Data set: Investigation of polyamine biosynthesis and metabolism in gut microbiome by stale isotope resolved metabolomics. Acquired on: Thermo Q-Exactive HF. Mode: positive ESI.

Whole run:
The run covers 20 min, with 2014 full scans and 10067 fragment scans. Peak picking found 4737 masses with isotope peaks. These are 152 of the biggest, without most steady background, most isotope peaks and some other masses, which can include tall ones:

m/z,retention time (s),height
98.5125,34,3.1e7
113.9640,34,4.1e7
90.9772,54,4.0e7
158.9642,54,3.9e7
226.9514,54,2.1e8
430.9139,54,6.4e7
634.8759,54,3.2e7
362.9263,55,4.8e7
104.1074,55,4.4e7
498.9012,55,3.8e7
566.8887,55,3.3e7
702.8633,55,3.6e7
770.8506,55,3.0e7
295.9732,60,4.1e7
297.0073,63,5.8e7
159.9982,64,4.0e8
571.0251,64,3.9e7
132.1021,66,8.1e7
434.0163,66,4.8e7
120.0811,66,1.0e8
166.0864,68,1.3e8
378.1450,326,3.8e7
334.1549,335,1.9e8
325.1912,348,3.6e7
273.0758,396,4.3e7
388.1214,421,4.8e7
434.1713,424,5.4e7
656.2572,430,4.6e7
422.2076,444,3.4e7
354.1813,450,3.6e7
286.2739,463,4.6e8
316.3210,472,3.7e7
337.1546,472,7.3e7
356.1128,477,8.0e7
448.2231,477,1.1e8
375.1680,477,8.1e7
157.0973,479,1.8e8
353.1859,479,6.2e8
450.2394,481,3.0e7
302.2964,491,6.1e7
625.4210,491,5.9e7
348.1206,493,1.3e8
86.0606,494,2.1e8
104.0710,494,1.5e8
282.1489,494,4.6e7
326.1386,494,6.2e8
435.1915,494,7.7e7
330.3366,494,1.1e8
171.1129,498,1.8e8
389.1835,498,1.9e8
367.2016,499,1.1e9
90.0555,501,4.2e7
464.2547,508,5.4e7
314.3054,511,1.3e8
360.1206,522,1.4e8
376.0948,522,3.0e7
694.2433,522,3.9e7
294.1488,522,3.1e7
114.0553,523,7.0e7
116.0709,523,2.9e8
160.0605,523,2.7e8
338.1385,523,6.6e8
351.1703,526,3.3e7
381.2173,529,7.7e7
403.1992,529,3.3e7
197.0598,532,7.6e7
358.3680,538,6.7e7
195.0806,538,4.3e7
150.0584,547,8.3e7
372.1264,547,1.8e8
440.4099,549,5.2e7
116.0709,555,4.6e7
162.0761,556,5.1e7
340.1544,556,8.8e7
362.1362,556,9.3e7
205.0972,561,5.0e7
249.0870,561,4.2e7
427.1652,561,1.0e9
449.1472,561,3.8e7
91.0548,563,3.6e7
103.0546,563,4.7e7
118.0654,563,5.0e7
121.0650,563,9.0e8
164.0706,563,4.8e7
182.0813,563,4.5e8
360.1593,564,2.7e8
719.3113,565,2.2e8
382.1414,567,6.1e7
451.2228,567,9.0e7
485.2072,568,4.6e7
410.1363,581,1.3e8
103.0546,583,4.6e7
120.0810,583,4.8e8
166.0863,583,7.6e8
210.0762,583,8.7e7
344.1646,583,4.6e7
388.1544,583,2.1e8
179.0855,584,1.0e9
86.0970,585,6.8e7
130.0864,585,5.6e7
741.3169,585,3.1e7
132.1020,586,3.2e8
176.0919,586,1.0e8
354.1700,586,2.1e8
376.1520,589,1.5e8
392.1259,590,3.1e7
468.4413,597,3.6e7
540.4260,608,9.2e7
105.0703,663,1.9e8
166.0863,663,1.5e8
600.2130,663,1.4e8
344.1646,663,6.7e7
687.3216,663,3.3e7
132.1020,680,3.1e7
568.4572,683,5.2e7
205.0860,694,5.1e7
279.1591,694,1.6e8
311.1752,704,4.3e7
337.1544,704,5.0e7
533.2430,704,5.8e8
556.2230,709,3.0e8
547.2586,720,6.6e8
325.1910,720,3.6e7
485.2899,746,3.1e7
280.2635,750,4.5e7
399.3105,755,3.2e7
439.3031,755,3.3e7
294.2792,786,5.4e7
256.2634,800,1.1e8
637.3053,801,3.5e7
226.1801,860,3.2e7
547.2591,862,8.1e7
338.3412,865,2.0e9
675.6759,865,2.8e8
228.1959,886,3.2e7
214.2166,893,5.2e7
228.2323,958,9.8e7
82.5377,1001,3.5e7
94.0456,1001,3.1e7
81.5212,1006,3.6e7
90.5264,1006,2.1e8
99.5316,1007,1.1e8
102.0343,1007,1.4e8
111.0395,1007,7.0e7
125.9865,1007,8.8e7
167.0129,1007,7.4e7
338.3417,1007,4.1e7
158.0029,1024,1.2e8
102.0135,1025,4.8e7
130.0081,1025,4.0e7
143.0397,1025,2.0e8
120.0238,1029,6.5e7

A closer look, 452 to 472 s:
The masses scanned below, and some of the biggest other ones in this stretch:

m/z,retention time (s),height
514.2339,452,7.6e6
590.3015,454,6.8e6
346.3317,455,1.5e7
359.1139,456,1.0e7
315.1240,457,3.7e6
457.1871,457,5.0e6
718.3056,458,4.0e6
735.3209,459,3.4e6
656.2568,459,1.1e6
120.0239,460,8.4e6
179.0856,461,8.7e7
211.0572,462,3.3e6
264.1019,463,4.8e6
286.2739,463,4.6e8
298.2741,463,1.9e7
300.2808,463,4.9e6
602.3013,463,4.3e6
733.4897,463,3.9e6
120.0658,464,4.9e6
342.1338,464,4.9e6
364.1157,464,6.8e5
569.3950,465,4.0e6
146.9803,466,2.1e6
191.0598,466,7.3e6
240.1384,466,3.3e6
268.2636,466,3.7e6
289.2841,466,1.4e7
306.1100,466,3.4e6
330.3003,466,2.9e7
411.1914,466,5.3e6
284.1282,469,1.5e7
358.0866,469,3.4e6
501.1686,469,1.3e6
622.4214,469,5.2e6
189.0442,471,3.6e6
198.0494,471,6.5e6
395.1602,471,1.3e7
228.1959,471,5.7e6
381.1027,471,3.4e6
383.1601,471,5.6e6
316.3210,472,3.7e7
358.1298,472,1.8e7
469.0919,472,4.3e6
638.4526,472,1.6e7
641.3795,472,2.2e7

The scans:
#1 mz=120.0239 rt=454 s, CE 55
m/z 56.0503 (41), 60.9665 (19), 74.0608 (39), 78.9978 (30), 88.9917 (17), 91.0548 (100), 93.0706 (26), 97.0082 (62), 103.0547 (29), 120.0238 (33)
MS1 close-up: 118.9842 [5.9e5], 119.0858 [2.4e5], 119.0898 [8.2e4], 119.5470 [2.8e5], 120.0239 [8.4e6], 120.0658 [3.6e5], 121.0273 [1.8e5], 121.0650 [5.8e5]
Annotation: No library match. Formula: undetermined. Small ions: 56.0503 C3H6N+.

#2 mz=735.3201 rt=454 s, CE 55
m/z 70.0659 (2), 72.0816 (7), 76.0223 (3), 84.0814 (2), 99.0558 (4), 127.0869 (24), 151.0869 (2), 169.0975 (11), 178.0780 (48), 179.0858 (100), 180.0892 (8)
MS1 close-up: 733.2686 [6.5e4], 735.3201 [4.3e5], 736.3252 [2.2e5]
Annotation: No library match. Formula: undetermined. Small ions: 127.0869 C6H11N2O+, 72.0816 C4H10N+.

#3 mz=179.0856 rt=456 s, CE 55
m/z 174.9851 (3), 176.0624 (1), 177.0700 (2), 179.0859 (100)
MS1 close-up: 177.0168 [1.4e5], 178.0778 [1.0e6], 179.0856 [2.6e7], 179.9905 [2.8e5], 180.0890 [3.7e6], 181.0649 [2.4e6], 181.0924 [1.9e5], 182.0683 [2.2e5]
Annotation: The ion is C14H11+. Possibly formed in the source.

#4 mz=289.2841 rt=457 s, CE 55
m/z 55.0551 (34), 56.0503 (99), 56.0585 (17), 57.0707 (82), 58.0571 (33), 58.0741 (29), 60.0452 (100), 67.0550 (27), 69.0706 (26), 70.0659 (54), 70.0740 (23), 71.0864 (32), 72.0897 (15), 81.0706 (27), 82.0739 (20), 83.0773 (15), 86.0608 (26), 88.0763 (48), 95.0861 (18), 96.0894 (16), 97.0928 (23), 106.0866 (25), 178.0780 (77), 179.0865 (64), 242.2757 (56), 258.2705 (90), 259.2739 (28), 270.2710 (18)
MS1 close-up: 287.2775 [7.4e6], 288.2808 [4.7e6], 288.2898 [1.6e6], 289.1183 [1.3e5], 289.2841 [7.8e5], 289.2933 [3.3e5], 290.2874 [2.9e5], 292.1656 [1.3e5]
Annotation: Tentative composition C16H37N2O2+. This ion alone may not settle the call. (p = 0.82).
Peak assignments: 55.0551 C4H7+; 56.0503 C3H6N+; 57.0707 C4H9+; 60.0452 C2H6NO+; 67.0550 C5H7+; 69.0706 C5H9+; 70.0659 C4H8N+; 71.0864 C5H11+; 81.0706 C6H9+; 86.0608 C4H8NO+; 88.0763 C4H10NO+; 95.0861 C7H11+; 106.0866 C4H12NO2+

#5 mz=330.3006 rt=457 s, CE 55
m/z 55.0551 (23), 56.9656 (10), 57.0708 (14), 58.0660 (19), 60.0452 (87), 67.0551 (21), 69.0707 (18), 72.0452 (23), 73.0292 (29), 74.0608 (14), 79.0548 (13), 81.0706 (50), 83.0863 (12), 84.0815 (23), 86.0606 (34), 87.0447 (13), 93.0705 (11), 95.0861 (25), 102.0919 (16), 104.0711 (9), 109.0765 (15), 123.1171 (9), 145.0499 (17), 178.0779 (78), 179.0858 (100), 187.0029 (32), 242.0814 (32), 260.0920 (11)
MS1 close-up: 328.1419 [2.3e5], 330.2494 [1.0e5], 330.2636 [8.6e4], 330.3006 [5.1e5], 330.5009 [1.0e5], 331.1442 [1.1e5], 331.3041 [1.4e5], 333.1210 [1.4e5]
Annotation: Likely formula C19H39NO3 ([M+H]+, ion C19H40NO3+). (p = 0.80).
Peak assignments: 55.0551 C4H7+; 57.0708 C4H9+; 58.0660 C3H8N+; 60.0452 C2H6NO+; 67.0551 C5H7+; 69.0707 C5H9+; 72.0452 C3H6NO+; 73.0292 C3H5O2+; 74.0608 C3H8NO+; 79.0548 C6H7+; 81.0706 C6H9+; 83.0863 C6H11+; 84.0815 C5H10N+; 86.0606 C4H8NO+; 87.0447 C4H7O2+; 93.0705 C7H9+; 95.0861 C7H11+; 102.0919 C5H12NO+; 104.0711 C4H10NO2+; 123.1171 C9H15+

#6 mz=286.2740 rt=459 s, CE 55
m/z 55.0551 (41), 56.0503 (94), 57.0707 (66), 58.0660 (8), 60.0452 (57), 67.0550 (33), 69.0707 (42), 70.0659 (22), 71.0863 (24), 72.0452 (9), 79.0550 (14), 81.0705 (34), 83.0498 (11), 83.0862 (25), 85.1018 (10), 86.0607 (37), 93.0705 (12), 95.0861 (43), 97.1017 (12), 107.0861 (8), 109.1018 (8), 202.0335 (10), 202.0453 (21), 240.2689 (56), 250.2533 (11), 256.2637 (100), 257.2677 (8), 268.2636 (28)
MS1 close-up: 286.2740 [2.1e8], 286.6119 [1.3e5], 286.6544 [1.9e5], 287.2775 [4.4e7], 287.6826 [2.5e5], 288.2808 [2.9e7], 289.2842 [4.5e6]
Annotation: The ion is C17H36NO2+. (p = 1.00). Class: Organooxygen compounds.
Peak assignments: 55.0551 C4H7+; 56.0503 C3H6N+; 57.0707 C4H9+; 58.0660 C3H8N+; 60.0452 C2H6NO+; 67.0550 C5H7+; 69.0707 C5H9+; 70.0659 C4H8N+; 71.0863 C5H11+; 72.0452 C3H6NO+; 79.0550 C6H7+; 81.0705 C6H9+; 83.0498 C5H7O+; 83.0862 C6H11+; 85.1018 C6H13+; 86.0607 C4H8NO+; 93.0705 C7H9+; 95.0861 C7H11+; 97.1017 C7H13+; 107.0861 C8H11+; 109.1018 C8H13+; 240.2689 C16H34N+; 250.2533 C17H32N+

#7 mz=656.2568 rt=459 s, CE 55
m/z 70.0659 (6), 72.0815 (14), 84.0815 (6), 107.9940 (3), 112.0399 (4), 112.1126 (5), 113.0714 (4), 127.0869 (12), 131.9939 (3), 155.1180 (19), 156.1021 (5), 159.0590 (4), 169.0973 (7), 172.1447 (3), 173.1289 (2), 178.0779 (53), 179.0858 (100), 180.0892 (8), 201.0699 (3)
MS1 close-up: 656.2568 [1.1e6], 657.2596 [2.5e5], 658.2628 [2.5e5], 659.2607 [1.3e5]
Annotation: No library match. Formula: undetermined. Small ions: 127.0869 C6H11N2O+, 84.0815 C5H10N+, 72.0815 C4H10N+, 70.0659 C4H8N+.

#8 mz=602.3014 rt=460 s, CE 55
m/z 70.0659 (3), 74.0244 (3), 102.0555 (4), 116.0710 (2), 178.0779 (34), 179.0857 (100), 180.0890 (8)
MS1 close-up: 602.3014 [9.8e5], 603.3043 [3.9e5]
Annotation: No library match. Formula: undetermined.

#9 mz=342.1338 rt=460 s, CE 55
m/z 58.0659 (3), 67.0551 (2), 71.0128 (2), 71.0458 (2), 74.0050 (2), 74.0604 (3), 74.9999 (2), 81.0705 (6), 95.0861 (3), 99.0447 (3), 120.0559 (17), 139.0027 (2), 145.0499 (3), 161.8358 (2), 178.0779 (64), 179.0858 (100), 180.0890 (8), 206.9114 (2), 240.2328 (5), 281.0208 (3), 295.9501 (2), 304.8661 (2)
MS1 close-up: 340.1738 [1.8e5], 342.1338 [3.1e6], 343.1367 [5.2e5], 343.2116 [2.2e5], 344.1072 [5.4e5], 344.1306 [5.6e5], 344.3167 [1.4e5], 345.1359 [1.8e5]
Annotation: The ion is C19H20NO5+. (p = 0.99). Class: Fluorenes.
Peak assignments: 81.0705 C6H9+; 178.0779 C14H10+•; 179.0858 C14H11+

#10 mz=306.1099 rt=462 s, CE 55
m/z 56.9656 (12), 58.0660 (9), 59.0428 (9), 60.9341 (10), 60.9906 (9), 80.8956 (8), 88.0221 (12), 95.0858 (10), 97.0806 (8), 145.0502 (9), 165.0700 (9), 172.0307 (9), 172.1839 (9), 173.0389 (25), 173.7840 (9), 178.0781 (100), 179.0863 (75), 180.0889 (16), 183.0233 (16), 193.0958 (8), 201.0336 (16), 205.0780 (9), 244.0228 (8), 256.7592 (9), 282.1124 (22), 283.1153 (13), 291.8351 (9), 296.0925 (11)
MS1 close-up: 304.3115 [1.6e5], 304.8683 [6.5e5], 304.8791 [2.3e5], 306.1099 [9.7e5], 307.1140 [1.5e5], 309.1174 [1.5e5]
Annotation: The ion is C17H17NNaO3+. This ion alone may not settle the call. (p = 0.97).
Peak assignments: 58.0660 C3H8N+; 95.0858 C7H11+; 165.0700 C13H9+; 178.0781 C14H10+•; 179.0863 C14H11+

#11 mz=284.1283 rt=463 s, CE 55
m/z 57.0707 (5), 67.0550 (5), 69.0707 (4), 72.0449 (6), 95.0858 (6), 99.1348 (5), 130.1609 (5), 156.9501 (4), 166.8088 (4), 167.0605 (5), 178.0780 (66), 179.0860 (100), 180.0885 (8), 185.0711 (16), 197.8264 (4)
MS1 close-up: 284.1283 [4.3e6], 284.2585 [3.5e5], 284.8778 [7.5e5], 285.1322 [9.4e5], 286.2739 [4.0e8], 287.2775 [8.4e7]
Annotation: The ion is C17H18NO3+. (p = 0.99). Class: Fluorenes.
Peak assignments: 57.0707 C4H9+; 67.0550 C5H7+; 69.0707 C5H9+; 95.0858 C7H11+; 178.0780 C14H10+•; 179.0860 C14H11+

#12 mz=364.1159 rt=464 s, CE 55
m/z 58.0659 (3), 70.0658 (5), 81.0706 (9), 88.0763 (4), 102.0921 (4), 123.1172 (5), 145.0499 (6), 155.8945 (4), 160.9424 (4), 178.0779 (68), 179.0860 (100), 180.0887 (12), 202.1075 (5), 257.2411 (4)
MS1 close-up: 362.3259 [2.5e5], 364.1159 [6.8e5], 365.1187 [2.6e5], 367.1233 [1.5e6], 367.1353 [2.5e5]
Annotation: [M+Na]+ of C19H19NO5; a weak lead is Fmoc-D-allo-Thr-OH, CC(O)C(NC(=O)OCC1c2ccccc2-c2ccccc21)C(=O)O or something close to it. (p = 0.55). Class: Fluorenes. This ion alone may not settle the call.
Peak assignments: 70.0658 C4H8N+; 81.0706 C6H9+; 88.0763 C4H10NO+; 102.0921 C5H12NO+; 123.1172 C9H15+; 145.0499 C6H9O4+; 178.0779 C14H10+•; 179.0860 C14H11+

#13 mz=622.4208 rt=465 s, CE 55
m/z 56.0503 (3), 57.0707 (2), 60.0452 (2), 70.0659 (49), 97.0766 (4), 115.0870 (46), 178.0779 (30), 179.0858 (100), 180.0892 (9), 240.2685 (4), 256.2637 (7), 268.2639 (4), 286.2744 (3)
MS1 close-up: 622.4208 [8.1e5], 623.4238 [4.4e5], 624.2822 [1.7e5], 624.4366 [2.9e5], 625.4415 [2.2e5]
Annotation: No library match. Formula: undetermined. Small ions: 115.0870 C5H11N2O+, 70.0659 C4H8N+.

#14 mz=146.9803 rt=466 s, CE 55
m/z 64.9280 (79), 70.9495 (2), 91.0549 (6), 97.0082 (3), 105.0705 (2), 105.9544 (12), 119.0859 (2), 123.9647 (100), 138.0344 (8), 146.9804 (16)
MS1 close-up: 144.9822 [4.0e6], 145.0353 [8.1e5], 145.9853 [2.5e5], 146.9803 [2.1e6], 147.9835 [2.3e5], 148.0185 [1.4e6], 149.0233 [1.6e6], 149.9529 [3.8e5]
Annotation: Likely inorganic or metal-containing ion. (p = 0.80)

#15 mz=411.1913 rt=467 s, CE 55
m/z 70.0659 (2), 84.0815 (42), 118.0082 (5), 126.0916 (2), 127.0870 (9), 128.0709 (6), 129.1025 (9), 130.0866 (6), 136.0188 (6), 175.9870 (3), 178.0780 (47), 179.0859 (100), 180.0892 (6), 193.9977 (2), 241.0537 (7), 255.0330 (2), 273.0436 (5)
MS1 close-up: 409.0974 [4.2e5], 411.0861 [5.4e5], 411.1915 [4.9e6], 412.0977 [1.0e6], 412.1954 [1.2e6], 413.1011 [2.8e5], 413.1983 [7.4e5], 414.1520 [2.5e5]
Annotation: Likely formula C23H26N2O5 ([M+H]+, ion C23H27N2O5+). (p = 0.97). Class: Fluorenes.
Peak assignments: 84.0815 C5H10N+; 127.0870 C6H11N2O+; 128.0709 C6H10NO2+; 129.1025 C6H13N2O+; 130.0866 C6H12NO2+; 178.0780 C14H10+•; 179.0859 C14H11+
Ranked candidates for C23H26N2O5 [M+H]+: CC(=O)NCCCCC(NC(=O)OCC1c2ccccc2-c2ccccc21)C(=O)O 26%; CC(=O)NC(CCCCNC(=O)OCC1c2ccccc2-c2ccccc21)C(=O)O (in silico) 9%; something else 65%

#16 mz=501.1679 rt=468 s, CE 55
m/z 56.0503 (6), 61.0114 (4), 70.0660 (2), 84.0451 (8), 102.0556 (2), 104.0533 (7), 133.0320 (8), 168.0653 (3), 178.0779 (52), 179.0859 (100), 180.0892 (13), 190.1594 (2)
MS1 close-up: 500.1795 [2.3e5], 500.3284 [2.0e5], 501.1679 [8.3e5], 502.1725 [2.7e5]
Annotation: The ion is C25H29N2O7S+. (p = 0.98). Class: Carboxylic acids and derivatives.
Peak assignments: 56.0503 C3H6N+; 84.0451 C4H6NO+; 104.0533 C4H10NS+; 133.0320 C5H9O2S+

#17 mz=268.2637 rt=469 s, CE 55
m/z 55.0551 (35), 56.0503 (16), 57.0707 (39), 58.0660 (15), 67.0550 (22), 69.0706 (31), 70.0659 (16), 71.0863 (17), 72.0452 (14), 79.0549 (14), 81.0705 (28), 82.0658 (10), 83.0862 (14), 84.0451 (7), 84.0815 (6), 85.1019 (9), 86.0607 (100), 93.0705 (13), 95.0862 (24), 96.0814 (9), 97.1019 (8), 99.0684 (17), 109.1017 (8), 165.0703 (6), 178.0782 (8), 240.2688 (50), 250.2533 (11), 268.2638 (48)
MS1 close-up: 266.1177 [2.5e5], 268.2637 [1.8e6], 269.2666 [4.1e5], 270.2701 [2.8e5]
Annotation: The ion is C17H34NO+. (p = 0.99).
Peak assignments: 55.0551 C4H7+; 56.0503 C3H6N+; 57.0707 C4H9+; 58.0660 C3H8N+; 67.0550 C5H7+; 69.0706 C5H9+; 70.0659 C4H8N+; 71.0863 C5H11+; 72.0452 C3H6NO+; 79.0549 C6H7+; 81.0705 C6H9+; 82.0658 C5H8N+; 83.0862 C6H11+; 84.0451 C4H6NO+; 84.0815 C5H10N+; 85.1019 C6H13+; 86.0607 C4H8NO+; 93.0705 C7H9+; 95.0862 C7H11+; 96.0814 C6H10N+; 97.1019 C7H13+; 109.1017 C8H13+; 240.2688 C16H34N+; 250.2533 C17H32N+; 268.2638 C17H34NO+ precursor

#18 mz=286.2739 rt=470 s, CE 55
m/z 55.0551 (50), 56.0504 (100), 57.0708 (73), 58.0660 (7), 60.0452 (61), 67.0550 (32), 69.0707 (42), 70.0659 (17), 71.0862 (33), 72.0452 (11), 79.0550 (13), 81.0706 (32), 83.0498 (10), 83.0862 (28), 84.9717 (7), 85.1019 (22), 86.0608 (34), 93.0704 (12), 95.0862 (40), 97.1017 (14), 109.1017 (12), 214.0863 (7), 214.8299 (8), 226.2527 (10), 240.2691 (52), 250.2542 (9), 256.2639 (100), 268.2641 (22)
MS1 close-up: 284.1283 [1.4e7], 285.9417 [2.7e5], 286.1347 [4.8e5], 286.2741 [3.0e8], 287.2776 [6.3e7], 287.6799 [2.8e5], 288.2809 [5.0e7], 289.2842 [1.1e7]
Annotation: The ion is C17H36NO2+. (p = 1.00). Class: Organooxygen compounds.
Peak assignments: 55.0551 C4H7+; 56.0504 C3H6N+; 57.0708 C4H9+; 58.0660 C3H8N+; 60.0452 C2H6NO+; 67.0550 C5H7+; 69.0707 C5H9+; 70.0659 C4H8N+; 71.0862 C5H11+; 72.0452 C3H6NO+; 79.0550 C6H7+; 81.0706 C6H9+; 83.0498 C5H7O+; 83.0862 C6H11+; 85.1019 C6H13+; 86.0608 C4H8NO+; 93.0704 C7H9+; 95.0862 C7H11+; 97.1017 C7H13+; 109.1017 C8H13+; 240.2691 C16H34N+; 250.2542 C17H32N+; 256.2639 C16H34NO+; 268.2641 C17H34NO+

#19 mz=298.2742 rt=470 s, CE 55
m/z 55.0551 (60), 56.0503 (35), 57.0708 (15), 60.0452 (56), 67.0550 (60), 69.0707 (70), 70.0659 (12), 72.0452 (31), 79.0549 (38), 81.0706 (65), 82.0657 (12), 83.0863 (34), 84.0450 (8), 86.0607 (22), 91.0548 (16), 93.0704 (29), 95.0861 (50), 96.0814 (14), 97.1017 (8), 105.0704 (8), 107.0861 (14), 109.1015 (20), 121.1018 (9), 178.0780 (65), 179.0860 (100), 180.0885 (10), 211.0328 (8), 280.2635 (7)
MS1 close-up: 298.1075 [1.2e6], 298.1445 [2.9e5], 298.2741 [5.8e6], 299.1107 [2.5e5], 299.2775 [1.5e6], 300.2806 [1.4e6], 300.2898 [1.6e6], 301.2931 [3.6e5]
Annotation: The ion is C18H36NO2+. (p = 1.00).
Peak assignments: 55.0551 C4H7+; 56.0503 C3H6N+; 57.0708 C4H9+; 60.0452 C2H6NO+; 67.0550 C5H7+; 69.0707 C5H9+; 70.0659 C4H8N+; 72.0452 C3H6NO+; 79.0549 C6H7+; 81.0706 C6H9+; 82.0657 C5H8N+; 83.0863 C6H11+; 84.0450 C4H6NO+; 86.0607 C4H8NO+; 91.0548 C7H7+; 93.0704 C7H9+; 95.0861 C7H11+; 96.0814 C6H10N+; 97.1017 C7H13+; 105.0704 C8H9+; 107.0861 C8H11+; 109.1015 C8H13+; 121.1018 C9H13+

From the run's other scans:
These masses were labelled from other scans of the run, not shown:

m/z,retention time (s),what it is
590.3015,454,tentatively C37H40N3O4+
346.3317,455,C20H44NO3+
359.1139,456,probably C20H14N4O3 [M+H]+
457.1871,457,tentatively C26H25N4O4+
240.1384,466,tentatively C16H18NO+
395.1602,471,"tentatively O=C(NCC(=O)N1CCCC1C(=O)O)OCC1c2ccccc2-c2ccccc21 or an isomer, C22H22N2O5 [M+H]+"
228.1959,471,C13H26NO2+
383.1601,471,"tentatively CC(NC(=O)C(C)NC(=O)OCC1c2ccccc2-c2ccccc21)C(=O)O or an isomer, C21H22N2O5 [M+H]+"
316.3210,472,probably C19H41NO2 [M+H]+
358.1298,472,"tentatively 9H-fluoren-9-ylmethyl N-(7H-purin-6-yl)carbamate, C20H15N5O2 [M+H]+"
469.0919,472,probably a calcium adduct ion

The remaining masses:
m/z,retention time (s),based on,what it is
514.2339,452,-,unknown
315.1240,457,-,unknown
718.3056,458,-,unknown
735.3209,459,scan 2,unknown
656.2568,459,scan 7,unknown
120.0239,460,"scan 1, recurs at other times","unknown (perhaps background, or a peak's tail)"
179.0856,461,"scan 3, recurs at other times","probably C14H11+ (perhaps background, or a peak's tail)"
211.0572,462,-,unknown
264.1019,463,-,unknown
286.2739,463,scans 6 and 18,C17H36NO2+
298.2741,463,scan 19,C18H36NO2+
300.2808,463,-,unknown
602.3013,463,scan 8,unknown
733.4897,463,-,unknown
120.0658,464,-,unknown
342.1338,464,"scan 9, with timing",probably [M+H]+ of the molecule that gives 364.1157 (tentatively Fmoc-D-allo-Thr-OH or an isomer)
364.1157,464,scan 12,"tentatively Fmoc-D-allo-Thr-OH or an isomer, C19H19NO5 [M+Na]+"
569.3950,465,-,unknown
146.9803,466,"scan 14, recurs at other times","probably an inorganic or metal-containing ion (perhaps background, or a peak's tail)"
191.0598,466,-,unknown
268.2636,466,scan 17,C17H34NO+
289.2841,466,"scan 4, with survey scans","probably an isotope peak of 288.2807, and not the ion that its scan alone suggests"
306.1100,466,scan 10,probably C17H17NNaO3+
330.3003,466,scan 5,probably C19H39NO3 [M+H]+
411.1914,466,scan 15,probably C23H26N2O5 [M+H]+
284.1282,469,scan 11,C17H18NO3+
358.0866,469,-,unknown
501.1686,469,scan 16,C25H29N2O7S+
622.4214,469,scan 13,unknown
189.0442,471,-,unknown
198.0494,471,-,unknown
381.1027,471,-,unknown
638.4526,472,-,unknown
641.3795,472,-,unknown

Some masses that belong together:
- At 464 s, 2 masses probably come from one molecule, tentatively Fmoc-D-allo-Thr-OH or an isomer (C19H19NO5): 364.1157 [M+Na]+ and 342.1338 [M+H]+.